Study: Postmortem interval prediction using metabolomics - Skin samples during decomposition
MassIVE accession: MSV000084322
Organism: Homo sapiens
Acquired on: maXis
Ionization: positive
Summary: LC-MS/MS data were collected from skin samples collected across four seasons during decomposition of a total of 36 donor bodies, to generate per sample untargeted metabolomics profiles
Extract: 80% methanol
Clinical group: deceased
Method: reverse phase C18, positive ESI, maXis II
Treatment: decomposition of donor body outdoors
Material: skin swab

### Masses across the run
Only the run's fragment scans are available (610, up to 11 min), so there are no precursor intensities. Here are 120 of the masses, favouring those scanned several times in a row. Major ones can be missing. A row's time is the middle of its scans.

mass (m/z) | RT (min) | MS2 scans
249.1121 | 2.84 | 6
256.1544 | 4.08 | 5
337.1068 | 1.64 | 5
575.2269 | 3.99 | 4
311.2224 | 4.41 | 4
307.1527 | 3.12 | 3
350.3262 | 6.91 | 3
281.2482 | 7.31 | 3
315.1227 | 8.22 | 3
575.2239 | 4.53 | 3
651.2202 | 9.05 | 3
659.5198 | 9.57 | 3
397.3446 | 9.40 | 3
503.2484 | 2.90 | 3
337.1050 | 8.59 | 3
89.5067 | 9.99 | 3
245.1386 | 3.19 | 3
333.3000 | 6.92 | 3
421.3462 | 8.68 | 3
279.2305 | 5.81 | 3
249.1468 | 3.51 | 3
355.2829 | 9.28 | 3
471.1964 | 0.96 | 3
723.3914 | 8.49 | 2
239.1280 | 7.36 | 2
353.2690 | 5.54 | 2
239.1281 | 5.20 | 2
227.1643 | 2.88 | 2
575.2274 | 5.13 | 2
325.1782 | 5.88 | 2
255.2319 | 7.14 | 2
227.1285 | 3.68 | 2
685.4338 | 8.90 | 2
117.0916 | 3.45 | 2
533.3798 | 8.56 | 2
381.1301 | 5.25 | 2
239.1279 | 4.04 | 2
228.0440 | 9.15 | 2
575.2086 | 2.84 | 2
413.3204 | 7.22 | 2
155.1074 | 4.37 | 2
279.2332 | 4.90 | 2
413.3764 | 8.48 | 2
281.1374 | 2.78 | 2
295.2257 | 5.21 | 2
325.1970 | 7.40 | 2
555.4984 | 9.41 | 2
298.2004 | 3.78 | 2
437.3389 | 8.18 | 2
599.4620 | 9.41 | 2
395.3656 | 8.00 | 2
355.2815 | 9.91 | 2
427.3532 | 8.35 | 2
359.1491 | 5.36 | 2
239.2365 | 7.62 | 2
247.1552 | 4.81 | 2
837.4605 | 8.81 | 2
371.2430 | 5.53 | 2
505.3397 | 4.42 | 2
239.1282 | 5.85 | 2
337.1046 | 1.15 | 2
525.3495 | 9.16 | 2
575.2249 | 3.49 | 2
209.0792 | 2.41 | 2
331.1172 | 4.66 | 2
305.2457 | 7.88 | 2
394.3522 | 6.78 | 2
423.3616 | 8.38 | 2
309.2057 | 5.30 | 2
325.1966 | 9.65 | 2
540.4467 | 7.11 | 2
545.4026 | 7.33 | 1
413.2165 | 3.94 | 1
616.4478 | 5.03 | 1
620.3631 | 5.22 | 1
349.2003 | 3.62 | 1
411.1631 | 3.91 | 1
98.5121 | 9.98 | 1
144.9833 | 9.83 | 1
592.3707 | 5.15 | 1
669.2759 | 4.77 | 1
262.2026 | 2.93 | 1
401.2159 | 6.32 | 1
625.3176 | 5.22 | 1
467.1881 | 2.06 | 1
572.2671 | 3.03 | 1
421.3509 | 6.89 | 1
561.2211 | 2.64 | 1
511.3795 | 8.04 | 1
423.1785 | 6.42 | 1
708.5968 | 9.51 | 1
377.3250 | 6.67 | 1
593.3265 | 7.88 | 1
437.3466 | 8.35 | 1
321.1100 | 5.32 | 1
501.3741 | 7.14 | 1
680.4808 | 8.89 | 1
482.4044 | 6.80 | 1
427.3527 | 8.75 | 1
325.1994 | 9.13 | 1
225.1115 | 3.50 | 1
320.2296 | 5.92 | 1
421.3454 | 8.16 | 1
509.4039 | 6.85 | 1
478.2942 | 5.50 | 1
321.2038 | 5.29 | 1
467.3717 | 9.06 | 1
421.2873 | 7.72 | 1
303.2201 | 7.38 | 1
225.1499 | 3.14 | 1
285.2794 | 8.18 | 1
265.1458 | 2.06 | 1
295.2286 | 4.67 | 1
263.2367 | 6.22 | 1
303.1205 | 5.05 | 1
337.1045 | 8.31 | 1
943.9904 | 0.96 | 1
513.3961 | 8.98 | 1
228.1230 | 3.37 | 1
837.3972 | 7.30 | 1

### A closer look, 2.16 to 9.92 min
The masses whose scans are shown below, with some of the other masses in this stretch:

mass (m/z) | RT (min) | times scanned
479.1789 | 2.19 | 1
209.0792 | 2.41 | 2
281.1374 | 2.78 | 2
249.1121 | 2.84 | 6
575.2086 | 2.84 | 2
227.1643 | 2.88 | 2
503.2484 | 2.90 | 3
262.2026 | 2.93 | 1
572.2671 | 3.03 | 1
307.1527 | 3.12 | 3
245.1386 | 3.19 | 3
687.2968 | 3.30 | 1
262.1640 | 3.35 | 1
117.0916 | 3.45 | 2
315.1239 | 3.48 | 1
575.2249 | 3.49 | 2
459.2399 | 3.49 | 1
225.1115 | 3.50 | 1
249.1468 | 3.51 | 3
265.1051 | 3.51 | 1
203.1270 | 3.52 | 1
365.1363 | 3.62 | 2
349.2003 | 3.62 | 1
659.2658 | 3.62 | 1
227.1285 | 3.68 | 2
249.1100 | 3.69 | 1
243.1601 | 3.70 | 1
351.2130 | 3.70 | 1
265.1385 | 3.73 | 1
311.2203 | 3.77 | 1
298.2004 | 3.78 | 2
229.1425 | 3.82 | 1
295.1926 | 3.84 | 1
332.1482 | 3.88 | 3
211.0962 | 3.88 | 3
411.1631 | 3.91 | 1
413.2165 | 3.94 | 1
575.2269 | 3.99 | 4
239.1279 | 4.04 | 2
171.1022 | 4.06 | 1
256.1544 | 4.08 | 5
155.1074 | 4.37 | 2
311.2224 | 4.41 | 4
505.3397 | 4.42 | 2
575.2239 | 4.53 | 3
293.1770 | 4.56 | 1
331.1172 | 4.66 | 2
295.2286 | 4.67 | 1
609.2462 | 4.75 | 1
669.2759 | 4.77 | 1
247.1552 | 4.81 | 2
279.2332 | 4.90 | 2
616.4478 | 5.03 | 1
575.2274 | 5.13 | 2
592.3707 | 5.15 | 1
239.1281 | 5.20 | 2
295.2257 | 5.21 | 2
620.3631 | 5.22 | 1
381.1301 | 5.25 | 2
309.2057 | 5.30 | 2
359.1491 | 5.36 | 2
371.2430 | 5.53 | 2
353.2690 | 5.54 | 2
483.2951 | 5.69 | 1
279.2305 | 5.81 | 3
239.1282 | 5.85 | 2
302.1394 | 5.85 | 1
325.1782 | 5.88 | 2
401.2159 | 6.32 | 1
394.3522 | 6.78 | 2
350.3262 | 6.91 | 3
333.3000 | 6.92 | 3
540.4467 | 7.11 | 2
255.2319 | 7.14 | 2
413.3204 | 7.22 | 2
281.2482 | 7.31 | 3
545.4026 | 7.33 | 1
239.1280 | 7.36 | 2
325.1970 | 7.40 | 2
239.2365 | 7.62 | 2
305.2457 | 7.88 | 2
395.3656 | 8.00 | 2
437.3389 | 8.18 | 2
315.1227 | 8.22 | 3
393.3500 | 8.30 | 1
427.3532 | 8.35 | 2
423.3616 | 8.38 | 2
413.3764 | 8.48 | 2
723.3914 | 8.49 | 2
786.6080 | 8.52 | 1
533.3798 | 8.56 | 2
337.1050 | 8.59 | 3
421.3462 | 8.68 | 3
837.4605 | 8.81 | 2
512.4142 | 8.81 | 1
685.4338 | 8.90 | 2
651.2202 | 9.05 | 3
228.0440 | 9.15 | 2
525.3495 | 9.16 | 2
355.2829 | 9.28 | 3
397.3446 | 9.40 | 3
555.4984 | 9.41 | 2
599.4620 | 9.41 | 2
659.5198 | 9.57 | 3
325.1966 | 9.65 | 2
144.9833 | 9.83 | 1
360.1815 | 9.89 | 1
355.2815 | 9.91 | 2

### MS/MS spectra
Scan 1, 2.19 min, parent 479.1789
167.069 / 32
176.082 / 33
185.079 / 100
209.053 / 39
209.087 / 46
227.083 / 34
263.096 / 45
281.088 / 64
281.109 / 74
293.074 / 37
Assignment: Composition C20H31O13+; not identified further. This scan alone may not settle the call.

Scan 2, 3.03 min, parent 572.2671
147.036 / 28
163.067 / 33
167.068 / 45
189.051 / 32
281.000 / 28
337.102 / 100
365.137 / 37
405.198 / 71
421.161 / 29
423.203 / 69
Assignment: Composition C27H42NO12+; not identified further. Estimated probability 0.95. Likely class: Lignan glycosides. This scan alone may not settle the call.
Annotated peaks:
405.198 = C15H33O12+
423.203 = C22H31O8+

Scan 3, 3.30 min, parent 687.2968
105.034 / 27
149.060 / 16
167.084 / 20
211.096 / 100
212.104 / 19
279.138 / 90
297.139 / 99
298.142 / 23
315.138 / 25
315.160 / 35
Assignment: Unassigned.

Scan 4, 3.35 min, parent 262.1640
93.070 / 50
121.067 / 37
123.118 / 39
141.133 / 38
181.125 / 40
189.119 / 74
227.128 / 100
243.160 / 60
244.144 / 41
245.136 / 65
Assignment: Ion formula probably C12H24NO5+. Another ion of the same compound would help confirm this. Much of the strong signal is not assigned to this ion.

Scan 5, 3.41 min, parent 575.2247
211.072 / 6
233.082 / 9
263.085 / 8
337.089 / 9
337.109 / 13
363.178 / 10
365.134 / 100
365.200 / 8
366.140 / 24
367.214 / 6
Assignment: C31H36NaO9+; most likely C31H36O9 as [M+Na]+. No structure assigned. This scan alone may not settle the call. Estimated probability 0.73.
Annotated peaks:
211.072 = C12H12NaO2+
233.082 = C13H13O4+
337.109 = C20H17O5+
367.214 = C20H31O6+

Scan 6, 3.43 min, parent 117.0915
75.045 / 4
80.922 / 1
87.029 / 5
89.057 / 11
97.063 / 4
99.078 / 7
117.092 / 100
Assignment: Composition C6H13O2+; not identified further. This scan alone may not settle the call.

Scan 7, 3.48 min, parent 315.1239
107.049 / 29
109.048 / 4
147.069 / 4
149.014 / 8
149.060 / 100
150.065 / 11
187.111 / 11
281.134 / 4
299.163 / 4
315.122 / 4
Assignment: [M+H]+ of C18H18O5, probably Diethylene glycol dibenzoate, O=C(OCCOCCOC(=O)c1ccccc1)c1ccccc1. This scan alone may not settle the call. Estimated probability 0.86.
Annotated peaks:
107.049 = C7H7O+ (*C(=O)c1ccccc1)
149.060 = C9H9O2+ (*CCOC(=O)c1ccccc1)
187.111 = C13H15O+
315.122 = C18H19O5+ (precursor)
Candidates for C18H18O5 [M+H]+, with the chance of each:
Diethylene glycol dibenzoate, O=C(OCCOCCOC(=O)c1ccccc1)c1ccccc1: 0.86
none of these: 0.14

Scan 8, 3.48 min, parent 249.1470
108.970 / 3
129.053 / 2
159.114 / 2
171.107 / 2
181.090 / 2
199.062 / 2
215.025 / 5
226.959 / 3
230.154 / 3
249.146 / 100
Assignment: Ion formula probably C15H21O3+. This scan alone may not settle the call.

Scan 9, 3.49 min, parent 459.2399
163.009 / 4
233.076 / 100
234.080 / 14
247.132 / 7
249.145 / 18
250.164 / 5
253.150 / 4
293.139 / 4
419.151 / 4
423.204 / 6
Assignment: Ion formula probably C26H35O7+. This scan alone may not settle the call. Much of the strong signal is not assigned to this ion.

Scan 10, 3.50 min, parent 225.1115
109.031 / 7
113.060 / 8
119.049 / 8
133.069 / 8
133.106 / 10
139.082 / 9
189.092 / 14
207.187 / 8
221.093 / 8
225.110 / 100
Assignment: Composition C12H17O4+; not identified further. This scan alone may not settle the call.

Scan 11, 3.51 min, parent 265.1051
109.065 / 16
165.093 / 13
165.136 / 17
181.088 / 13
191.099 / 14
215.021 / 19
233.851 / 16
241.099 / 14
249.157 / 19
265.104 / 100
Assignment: Ion formula probably C12H18NaO5+. Another ion of the same compound would help confirm this.

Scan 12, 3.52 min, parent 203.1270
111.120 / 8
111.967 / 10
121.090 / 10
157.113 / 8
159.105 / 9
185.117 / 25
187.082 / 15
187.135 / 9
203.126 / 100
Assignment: Composition C10H19O4+; not identified further. This scan alone may not settle the call.

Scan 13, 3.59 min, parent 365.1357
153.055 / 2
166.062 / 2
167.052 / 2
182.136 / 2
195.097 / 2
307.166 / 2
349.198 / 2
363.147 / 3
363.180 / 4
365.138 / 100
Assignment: Composition C20H22NaO5+; not identified further. Another ion of the same compound would help confirm this.

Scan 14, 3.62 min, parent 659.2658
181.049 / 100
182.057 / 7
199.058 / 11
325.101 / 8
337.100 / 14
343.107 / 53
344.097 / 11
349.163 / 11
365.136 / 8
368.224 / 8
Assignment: C34H43O13+; most likely C34H42O13 as [M+H]+. No structure assigned. This scan alone may not settle the call. Estimated probability 0.84.
Annotated peaks:
181.049 = C9H9O4+
349.163 = C19H25O6+
365.136 = C22H21O5+
Candidates for C34H42O13 [M+H]+, with the chance of each:
COc1cc(C(=O)OCC2OC(OC(CCc3ccc(O)cc3)CC(O)CCc3ccc(O)cc3)C(O)C(O)C2O)cc(OC)c1O (in silico): 0.14
none of these: 0.86

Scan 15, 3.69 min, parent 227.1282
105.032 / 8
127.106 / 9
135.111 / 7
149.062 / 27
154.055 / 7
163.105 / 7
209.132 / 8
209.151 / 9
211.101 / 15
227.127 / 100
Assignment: Composition C12H19O4+; not identified further. This scan alone may not settle the call.

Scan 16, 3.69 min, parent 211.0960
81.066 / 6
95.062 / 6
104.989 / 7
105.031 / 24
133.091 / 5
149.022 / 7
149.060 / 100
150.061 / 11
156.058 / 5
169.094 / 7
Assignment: [M+H]+ of C11H14O4, probably 2-(2-Hydroxyethoxy)ethyl benzoate, O=C(OCCOCCO)c1ccccc1. Estimated probability 0.76. Likely class: Benzene and substituted derivatives. This scan alone may not settle the call.
Annotated peaks:
149.022 = C8H5O3+
149.060 = C9H9O2+ (*CCOC(=O)c1ccccc1)
Candidates for C11H14O4 [M+H]+, with the chance of each:
2-(2-Hydroxyethoxy)ethyl benzoate, O=C(OCCOCCO)c1ccccc1: 0.76
none of these: 0.24

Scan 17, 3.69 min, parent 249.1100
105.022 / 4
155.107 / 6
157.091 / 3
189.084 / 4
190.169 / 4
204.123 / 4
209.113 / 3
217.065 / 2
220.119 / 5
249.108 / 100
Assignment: Composition C12H18NaO4+; not identified further. Another ion of the same compound would help confirm this.

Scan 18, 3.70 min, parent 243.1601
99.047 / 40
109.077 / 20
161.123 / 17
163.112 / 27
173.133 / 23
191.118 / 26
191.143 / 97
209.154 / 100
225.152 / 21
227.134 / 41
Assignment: Ion formula probably C13H23O4+. This scan alone may not settle the call.

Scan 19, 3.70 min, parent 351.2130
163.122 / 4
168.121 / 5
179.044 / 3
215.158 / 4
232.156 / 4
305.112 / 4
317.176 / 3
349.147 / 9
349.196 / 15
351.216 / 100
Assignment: Ion formula probably C20H31O5+. This scan alone may not settle the call.

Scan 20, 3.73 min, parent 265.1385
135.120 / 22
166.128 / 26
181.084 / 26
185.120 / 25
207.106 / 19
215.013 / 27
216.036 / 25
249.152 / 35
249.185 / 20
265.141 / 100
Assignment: Ion formula probably C13H22NaO4+. Another ion of the same compound would help confirm this. Much of the strong signal is not assigned to this ion.

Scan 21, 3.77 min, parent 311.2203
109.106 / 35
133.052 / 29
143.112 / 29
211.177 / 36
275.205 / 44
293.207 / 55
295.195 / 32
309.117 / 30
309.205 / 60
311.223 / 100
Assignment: Ion formula probably C18H31O4+. This scan alone may not settle the call. Much of the strong signal is not assigned to this ion.

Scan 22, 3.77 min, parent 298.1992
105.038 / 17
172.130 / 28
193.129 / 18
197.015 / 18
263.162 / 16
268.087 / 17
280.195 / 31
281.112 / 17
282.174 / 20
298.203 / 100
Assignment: Ion formula probably C16H28NO4+. This scan alone may not settle the call. Much of the strong signal is not assigned to this ion.

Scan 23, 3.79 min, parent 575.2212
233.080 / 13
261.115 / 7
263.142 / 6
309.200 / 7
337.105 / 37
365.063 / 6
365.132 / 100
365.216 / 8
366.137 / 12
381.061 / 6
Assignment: Ion formula probably C31H36NaO9+. This scan alone may not settle the call. Much of the strong signal is not assigned to this ion.

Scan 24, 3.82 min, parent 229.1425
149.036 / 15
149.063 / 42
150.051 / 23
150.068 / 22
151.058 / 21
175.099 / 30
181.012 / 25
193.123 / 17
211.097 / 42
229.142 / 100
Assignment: Composition C12H21O4+; not identified further. This scan alone may not settle the call.

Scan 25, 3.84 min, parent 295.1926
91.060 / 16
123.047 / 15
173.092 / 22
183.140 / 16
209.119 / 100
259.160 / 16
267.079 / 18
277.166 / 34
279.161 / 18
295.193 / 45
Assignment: Ion formula probably C17H27O4+. This scan alone may not settle the call.

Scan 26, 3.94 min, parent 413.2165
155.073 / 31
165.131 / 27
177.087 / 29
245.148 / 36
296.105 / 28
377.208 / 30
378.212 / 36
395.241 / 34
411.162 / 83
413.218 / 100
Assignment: Ion formula probably C19H34NaO8+. Another ion of the same compound would help confirm this. Much of the strong signal is not assigned to this ion.

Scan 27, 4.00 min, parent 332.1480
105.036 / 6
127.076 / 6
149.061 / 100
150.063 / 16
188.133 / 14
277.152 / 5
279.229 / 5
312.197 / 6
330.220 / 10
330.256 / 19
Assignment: Ion formula probably C18H22NO5+. Estimated probability 0.58.
Annotated peaks:
127.076 = C7H11O2+
149.061 = C9H9O2+

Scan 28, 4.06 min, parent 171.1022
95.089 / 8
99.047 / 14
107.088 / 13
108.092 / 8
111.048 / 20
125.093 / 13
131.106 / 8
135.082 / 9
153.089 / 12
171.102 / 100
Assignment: Composition C9H15O3+; not identified further. This scan alone may not settle the call.

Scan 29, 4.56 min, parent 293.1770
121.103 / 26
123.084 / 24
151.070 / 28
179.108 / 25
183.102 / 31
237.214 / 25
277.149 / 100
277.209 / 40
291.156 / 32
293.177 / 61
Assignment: Ion formula probably C17H25O4+. This scan alone may not settle the call. Much of the strong signal is not assigned to this ion.

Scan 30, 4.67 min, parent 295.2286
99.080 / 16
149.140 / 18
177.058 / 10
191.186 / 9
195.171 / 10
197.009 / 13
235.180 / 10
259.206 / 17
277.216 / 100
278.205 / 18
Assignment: Ion formula probably C18H31O3+. Estimated probability 0.85.
Annotated peaks:
99.080 = C6H11O+
259.206 = C18H27O+
277.216 = C18H29O2+

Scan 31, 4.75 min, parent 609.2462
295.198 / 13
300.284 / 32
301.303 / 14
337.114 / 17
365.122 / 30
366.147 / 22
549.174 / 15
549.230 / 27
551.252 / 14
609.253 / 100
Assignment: Precursor loses C2H4O2 to 549.230.

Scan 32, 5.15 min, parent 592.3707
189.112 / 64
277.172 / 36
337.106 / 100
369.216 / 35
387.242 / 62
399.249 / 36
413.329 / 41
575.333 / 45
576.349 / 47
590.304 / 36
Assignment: Ion formula probably C29H54NO11+. Another ion of the same compound would help confirm this. Estimated probability 0.53.
Annotated peaks:
189.112 = C9H17O4+
387.242 = C20H35O7+

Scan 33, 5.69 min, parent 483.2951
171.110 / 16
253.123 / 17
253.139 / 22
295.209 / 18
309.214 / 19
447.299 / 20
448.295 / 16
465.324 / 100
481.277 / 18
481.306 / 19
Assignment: Ion formula probably C24H44NaO8+. This scan alone may not settle the call. Much of the strong signal is not assigned to this ion.

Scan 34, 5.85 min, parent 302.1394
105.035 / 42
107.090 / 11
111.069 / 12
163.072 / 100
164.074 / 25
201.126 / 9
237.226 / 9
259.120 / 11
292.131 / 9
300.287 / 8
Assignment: Ion formula probably C17H20NO4+. Another ion of the same compound would help confirm this. Much of the strong signal is not assigned to this ion.

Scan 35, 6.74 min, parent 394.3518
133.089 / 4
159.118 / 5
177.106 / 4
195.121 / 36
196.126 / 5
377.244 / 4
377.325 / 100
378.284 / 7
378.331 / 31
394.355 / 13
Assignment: C21H48NO5+; most likely C21H44O5 as [M+NH4]+. No structure assigned. Estimated probability 0.92. Likely class: Organooxygen compounds. This scan alone may not settle the call.
Annotated peaks:
159.118 = C12H15+
377.325 = C21H45O5+
394.355 = C21H48NO5+ (precursor)
Candidates for C21H44O5 [M+NH4]+, with the chance of each:
2-[2-[2-(2-tridecoxyethoxy)ethoxy]ethoxy]ethanol, CCCCCCCCCCCCCOCCOCCOCCOCCO: 0.21
2-[2-[2-[2-(11-methyldodecoxy)ethoxy]ethoxy]ethoxy]ethanol, CC(C)CCCCCCCCCCOCCOCCOCCOCCO: 0.09
CCCCCCCCCC(C)CCOCCOCCOCCOCCO (in silico): 0.03
none of these: 0.67

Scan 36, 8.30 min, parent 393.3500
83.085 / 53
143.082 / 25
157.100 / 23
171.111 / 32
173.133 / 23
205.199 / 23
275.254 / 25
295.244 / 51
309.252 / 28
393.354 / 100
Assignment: Low-mass fragments fit 83.085 C6H11+.

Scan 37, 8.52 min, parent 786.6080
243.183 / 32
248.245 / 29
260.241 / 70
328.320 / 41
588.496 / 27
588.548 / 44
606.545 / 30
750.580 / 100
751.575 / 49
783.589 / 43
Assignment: Precursor loses H2O + NH3 to 751.575, C6H12O6 to 606.545.

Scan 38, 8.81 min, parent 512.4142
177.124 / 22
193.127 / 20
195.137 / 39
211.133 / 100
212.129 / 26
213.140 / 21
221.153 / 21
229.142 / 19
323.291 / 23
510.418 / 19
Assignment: Unknown.

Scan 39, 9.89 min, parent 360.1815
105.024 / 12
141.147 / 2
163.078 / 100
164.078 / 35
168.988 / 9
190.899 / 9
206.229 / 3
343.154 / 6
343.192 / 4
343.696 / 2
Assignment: Composition C20H26NO5+; not identified further. This scan alone may not settle the call. Much of the strong signal is not assigned to this ion.

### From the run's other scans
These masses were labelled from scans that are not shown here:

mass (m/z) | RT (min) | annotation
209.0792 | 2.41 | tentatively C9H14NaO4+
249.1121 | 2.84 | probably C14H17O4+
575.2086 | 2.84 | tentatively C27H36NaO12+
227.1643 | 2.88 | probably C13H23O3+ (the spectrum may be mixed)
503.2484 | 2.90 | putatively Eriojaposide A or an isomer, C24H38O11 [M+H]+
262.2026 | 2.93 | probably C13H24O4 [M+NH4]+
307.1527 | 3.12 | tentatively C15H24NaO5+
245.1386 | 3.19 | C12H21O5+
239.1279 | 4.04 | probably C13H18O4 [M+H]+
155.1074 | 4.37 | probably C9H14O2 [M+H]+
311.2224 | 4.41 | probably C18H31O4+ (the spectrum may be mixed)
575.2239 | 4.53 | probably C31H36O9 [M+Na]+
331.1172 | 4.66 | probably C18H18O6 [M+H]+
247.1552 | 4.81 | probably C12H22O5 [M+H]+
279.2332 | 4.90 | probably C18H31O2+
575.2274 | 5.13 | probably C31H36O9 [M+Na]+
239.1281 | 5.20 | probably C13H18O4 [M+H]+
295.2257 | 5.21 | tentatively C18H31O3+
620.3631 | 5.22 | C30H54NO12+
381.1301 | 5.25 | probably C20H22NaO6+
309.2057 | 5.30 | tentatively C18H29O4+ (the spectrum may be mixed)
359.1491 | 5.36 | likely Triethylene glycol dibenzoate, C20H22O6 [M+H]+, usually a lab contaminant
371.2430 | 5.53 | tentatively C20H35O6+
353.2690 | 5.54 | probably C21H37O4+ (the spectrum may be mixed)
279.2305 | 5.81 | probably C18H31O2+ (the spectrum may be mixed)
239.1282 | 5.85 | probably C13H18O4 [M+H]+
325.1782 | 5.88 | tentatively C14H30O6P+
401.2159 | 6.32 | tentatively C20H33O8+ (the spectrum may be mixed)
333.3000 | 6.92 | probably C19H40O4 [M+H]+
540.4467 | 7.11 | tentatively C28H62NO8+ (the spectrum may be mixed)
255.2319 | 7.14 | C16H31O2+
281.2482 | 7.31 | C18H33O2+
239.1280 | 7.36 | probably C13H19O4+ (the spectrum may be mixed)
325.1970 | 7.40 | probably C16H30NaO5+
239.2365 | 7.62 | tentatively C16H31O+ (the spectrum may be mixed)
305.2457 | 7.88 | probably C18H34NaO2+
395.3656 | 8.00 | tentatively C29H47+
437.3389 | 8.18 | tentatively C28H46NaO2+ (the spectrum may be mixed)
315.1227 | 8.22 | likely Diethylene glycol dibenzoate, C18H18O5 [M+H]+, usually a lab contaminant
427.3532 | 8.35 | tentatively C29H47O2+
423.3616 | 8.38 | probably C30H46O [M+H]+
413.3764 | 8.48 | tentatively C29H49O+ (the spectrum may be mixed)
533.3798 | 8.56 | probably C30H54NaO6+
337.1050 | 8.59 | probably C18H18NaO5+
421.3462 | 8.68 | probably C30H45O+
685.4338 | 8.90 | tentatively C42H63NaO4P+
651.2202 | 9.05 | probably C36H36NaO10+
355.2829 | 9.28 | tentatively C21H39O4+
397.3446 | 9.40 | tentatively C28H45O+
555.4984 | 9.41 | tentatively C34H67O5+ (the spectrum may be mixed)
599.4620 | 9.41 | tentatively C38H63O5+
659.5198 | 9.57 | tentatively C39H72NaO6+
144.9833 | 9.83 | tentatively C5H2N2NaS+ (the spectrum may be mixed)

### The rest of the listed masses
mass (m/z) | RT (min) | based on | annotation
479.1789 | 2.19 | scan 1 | probably C20H31O13+
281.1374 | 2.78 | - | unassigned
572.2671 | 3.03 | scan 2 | probably C27H42NO12+
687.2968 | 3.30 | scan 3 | unassigned
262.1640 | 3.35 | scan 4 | tentatively C12H24NO5+ (the spectrum may be mixed)
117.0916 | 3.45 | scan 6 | probably C6H13O2+
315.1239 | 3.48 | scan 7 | likely Diethylene glycol dibenzoate, C18H18O5 [M+H]+, usually a lab contaminant
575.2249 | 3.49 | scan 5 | probably C31H36O9 [M+Na]+
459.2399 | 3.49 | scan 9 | tentatively C26H35O7+ (the spectrum may be mixed)
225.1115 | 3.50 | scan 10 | probably C12H17O4+
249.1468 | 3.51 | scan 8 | tentatively C15H21O3+
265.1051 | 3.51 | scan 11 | tentatively C12H18NaO5+
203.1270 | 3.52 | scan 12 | probably C10H19O4+
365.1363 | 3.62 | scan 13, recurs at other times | probably C20H22NaO5+ (perhaps background, or a peak's tail)
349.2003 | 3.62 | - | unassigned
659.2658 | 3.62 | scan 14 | probably C34H42O13 [M+H]+
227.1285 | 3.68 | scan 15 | probably C12H19O4+
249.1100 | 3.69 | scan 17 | probably C12H18NaO4+
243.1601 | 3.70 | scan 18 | tentatively C13H23O4+
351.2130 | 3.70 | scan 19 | tentatively C20H31O5+
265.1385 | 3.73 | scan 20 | tentatively C13H22NaO4+ (the spectrum may be mixed)
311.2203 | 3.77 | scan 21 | tentatively C18H31O4+ (the spectrum may be mixed)
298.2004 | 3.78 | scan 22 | tentatively C16H28NO4+ (the spectrum may be mixed)
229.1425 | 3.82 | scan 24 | probably C12H21O4+
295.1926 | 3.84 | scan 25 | tentatively C17H27O4+
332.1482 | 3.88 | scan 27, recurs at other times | tentatively C18H22NO5+ (perhaps background, or a peak's tail)
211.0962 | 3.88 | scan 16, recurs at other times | likely 2-(2-Hydroxyethoxy)ethyl benzoate, C11H14O4 [M+H]+, usually a lab contaminant (perhaps background, or a peak's tail)
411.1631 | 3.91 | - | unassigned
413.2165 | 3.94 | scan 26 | tentatively C19H34NaO8+ (the spectrum may be mixed)
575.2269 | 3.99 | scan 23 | tentatively C31H36NaO9+ (the spectrum may be mixed)
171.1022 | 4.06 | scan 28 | probably C9H15O3+
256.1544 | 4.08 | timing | probably [M+NH4]+ of the molecule that gives 239.1279 (C13H18O4)
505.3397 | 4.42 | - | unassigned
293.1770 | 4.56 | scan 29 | tentatively C17H25O4+ (the spectrum may be mixed)
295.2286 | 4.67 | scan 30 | tentatively C18H31O3+
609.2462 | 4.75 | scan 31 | unassigned
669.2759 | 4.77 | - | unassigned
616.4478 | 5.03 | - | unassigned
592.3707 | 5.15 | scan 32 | tentatively C29H54NO11+
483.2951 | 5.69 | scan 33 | tentatively C24H44NaO8+ (the spectrum may be mixed)
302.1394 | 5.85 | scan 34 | tentatively C17H20NO4+ (the spectrum may be mixed)
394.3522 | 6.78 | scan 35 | probably C21H44O5 [M+NH4]+
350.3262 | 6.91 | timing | probably [M+NH4]+ of the molecule that gives 333.3000 (C19H40O4)
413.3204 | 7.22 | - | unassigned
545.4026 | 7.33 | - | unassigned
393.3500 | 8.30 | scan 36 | unassigned
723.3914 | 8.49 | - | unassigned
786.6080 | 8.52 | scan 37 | unassigned
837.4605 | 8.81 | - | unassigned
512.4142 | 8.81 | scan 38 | unassigned
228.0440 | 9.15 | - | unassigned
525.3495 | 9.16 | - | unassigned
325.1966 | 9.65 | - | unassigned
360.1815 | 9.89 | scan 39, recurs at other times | probably C20H26NO5+ (the spectrum may be mixed) (perhaps background, or a peak's tail)
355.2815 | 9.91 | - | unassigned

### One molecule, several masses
- At 4.04 min, 2 masses probably come from one molecule, C13H18O4: 239.1279 [M+H]+ and 256.1544 [M+NH4]+.
- At 6.92 min, 2 masses probably come from one molecule, C19H40O4: 333.3000 [M+H]+ and 350.3262 [M+NH4]+.